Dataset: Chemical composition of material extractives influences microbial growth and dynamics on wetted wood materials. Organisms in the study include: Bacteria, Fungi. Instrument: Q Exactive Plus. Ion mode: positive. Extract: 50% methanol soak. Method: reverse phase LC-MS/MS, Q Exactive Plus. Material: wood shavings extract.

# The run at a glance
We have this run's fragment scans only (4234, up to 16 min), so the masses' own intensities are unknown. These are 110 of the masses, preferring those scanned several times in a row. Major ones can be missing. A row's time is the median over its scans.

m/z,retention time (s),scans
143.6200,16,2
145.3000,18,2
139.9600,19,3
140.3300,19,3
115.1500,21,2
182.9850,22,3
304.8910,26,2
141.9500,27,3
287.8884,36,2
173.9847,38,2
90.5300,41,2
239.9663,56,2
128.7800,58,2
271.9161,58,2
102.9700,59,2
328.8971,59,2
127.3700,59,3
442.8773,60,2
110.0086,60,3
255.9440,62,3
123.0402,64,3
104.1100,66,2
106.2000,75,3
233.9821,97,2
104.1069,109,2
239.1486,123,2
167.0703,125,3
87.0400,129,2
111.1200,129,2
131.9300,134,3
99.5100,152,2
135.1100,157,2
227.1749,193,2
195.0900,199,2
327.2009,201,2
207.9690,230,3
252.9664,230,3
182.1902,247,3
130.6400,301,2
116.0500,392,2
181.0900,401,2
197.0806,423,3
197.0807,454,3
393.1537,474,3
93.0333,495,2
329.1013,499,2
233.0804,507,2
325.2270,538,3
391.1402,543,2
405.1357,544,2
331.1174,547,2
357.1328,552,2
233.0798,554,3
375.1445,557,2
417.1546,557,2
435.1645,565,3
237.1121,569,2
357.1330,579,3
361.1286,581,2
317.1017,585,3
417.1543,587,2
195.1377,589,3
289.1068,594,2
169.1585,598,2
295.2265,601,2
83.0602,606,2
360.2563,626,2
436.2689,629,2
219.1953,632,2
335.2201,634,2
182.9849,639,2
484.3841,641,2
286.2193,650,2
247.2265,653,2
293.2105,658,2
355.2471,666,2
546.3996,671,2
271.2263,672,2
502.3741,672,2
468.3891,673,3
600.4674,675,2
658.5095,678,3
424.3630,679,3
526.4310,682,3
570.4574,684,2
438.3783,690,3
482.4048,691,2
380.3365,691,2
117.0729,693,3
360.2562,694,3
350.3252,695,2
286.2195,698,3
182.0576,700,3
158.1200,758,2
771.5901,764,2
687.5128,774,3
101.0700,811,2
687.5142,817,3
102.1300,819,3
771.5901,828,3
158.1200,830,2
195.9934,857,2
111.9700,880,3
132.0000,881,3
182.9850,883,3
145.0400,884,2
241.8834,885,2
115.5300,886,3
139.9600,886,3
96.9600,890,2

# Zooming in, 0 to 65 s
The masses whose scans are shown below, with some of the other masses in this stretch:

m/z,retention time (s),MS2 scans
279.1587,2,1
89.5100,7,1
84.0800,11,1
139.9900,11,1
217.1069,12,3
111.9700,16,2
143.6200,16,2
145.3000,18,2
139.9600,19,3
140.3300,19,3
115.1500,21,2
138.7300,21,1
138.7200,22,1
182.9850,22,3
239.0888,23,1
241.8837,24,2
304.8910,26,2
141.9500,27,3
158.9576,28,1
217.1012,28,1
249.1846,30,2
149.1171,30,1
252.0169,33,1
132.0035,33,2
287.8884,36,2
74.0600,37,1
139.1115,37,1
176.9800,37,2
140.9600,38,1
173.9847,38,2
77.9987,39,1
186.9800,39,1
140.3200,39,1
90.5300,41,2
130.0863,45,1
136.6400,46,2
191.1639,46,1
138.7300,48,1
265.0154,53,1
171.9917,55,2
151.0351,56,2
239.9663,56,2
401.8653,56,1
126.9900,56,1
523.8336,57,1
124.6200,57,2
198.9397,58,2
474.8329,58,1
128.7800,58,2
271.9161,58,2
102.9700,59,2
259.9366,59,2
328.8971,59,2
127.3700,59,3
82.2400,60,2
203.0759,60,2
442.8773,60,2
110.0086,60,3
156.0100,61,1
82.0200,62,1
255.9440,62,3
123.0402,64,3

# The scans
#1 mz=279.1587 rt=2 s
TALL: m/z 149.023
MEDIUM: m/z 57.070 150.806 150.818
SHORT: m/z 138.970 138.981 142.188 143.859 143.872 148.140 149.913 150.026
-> Likely formula C16H22O4 ([M+H]+, ion C16H23O4+). Likely class: Benzene and substituted derivatives.

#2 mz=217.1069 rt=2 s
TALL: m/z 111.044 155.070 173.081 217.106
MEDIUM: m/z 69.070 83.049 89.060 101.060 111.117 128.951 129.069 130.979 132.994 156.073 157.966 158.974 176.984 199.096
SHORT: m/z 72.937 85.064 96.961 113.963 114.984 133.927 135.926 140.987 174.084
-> The ion is C10H17O5+.

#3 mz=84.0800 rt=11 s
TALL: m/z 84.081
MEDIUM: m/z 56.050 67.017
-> Losses from the precursor: C2H4 to 56.050. Likely formula C5H9N ([M+H]+, ion C5H10N+). A better scan would help confirm this.
Chance of each structure for C5H9N [M+H]+: 0.34 2-methyl-1-azabicyclo[1.1.1]pentane, CC1C2CN1C2; 0.15 1,2,3,6-Tetrahydropyridine, C1=CCNCC1; 0.08 2-Methylbutyronitrile, CCC(C)C#N; 0.43 none of these

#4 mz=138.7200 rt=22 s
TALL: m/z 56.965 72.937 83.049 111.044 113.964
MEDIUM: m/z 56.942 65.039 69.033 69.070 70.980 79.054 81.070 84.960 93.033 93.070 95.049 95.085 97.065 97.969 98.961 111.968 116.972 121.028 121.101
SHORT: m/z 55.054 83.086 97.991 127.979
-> Not annotated.

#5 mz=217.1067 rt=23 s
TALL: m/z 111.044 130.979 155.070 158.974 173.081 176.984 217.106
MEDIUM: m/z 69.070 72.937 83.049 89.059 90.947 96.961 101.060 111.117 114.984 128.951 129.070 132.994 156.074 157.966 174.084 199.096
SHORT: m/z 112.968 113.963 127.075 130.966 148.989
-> The ion is C10H17O5+.

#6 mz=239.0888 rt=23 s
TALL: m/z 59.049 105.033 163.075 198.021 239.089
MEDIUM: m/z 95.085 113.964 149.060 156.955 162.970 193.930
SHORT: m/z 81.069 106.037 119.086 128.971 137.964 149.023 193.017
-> The ion is C10H16NaO5+. This ion alone may not settle the call.

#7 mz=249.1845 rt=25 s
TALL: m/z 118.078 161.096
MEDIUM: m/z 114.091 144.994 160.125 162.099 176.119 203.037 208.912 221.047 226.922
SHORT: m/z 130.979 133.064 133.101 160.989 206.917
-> The ion is C16H25O2+. Likely class: Organooxygen compounds. May be an in-source fragment.

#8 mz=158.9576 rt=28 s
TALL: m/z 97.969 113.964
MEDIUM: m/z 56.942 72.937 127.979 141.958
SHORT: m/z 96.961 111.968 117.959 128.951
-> Likely inorganic or metal-containing ion.

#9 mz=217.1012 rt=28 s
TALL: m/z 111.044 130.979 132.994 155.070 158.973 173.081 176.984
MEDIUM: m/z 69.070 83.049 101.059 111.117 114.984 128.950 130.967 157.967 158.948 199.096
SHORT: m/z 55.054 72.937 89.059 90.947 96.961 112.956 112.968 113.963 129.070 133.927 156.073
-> Low-mass fragments fit 111.117 C8H15+, 69.070 C5H9+.

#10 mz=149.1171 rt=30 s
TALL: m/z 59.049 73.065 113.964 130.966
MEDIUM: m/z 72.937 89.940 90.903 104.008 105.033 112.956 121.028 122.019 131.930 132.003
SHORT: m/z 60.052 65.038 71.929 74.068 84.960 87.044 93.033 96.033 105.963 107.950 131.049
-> Likely formula C7H16O3 ([M+H]+, ion C7H17O3+). Likely class: Organooxygen compounds.

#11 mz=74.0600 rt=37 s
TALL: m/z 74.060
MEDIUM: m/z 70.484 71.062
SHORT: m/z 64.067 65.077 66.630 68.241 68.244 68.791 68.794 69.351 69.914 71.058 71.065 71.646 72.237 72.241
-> Ion formula probably C3H8NO+.

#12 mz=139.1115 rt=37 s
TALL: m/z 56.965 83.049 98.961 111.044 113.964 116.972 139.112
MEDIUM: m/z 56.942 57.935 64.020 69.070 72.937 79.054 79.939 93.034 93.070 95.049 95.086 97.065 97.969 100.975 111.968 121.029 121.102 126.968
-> Losses from the precursor: H2O to 121.102, C4H8 to 83.049. The ion is C9H15O+. Some main peaks are unassigned, so the spectrum may be mixed.

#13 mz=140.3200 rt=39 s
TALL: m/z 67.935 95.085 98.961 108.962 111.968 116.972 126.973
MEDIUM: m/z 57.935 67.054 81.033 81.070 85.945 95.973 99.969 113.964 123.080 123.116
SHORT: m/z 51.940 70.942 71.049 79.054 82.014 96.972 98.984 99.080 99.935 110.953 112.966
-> No annotation.

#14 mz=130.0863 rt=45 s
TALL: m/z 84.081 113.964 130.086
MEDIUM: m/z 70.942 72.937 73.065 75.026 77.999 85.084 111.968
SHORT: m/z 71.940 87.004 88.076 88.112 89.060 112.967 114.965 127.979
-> Likely formula C6H11NO2 ([M+H]+, ion C6H12NO2+).
Chance of each structure for C6H11NO2 [M+H]+: 0.11 Pipecolic acid, O=C(O)C1CCCCN1; 0.04 cycloleucine, NC1(C(=O)O)CCCC1; 0.85 none of these

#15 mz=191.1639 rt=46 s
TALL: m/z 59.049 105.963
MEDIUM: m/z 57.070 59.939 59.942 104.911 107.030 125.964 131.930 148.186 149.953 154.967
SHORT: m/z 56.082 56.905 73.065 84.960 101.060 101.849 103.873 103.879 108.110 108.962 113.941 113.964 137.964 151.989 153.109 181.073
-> Likely formula C10H22O3 ([M+H]+, ion C10H23O3+). Likely class: Organooxygen compounds.
Chance of each structure for C10H22O3 [M+H]+: 0.11 1-(1-butoxypropan-2-yloxy)propan-2-ol, CCCCOCC(C)OCC(C)O; 0.09 3-(3-butoxypropoxy)propan-1-ol, CCCCOCCCOCCCO (in silico); 0.80 none of these

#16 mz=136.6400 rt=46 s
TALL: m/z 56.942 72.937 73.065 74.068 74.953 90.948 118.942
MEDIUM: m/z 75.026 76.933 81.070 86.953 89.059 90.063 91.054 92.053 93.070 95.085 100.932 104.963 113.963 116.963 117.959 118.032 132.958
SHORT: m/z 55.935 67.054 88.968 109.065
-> Unknown.

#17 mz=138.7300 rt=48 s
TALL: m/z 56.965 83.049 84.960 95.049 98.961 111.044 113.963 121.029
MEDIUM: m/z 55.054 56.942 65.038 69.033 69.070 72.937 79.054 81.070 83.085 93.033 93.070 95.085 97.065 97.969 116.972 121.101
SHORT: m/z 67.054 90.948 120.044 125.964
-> Unassigned.

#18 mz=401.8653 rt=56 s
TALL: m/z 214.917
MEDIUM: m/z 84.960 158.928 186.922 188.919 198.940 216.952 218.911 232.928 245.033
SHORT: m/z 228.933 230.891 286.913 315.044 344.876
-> Likely inorganic or metal-containing ion.

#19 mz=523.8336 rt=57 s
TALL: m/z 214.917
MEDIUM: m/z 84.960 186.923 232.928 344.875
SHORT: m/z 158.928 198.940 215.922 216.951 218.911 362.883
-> Likely inorganic or metal-containing ion.

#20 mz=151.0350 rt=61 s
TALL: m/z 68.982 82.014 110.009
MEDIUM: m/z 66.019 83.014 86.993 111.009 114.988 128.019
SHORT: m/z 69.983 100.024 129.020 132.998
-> Tentative formulas, best first: C3H7N2O5+ 0.14.

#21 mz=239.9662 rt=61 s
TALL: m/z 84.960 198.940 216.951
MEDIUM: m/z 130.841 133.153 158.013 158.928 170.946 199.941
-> Likely inorganic or metal-containing ion. A better scan would help confirm this.

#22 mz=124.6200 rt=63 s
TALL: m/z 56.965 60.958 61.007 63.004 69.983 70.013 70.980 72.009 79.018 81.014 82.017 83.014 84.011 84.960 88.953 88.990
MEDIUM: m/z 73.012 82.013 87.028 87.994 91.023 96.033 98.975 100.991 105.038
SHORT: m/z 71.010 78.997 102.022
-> Unknown.

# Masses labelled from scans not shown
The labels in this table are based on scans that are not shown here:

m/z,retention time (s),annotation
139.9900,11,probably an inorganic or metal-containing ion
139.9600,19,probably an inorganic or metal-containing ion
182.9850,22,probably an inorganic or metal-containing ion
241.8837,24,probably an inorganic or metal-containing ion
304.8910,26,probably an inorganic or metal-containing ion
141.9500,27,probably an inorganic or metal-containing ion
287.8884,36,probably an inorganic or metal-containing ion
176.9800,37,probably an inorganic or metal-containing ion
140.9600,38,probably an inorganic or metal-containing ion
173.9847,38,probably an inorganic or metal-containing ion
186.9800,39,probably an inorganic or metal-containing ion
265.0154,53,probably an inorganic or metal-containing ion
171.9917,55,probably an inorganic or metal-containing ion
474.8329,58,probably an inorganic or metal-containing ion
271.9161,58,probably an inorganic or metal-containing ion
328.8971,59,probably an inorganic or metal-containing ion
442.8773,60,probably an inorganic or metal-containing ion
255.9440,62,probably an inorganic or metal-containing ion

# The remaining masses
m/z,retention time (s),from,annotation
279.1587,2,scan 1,probably C16H22O4 [M+H]+
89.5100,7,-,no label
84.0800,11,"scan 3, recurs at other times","probably C5H9N [M+H]+ (perhaps background, or a peak's tail)"
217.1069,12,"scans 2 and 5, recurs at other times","C10H17O5+ (perhaps background, or a peak's tail)"
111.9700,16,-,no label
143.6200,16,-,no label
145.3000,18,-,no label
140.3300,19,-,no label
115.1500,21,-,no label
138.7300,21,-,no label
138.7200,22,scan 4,no label
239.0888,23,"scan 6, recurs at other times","probably C10H16NaO5+ (perhaps background, or a peak's tail)"
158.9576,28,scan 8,probably an inorganic or metal-containing ion
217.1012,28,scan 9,no label
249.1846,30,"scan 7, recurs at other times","C16H25O2+ (perhaps background, or a peak's tail)"
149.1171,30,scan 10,probably C7H16O3 [M+H]+
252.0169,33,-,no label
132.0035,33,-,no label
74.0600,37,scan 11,tentatively C3H8NO+
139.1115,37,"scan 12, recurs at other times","probably C9H15O+ (the spectrum may be mixed) (perhaps background, or a peak's tail)"
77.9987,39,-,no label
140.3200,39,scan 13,no label
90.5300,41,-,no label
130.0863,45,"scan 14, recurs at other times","probably C6H11NO2 [M+H]+ (perhaps background, or a peak's tail)"
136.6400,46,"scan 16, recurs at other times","no label (perhaps background, or a peak's tail)"
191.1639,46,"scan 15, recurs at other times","probably C10H22O3 [M+H]+ (perhaps background, or a peak's tail)"
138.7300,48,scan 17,no label
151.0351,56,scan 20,no label
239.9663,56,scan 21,probably an inorganic or metal-containing ion
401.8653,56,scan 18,probably an inorganic or metal-containing ion
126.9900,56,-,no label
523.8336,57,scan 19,probably an inorganic or metal-containing ion
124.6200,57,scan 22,no label
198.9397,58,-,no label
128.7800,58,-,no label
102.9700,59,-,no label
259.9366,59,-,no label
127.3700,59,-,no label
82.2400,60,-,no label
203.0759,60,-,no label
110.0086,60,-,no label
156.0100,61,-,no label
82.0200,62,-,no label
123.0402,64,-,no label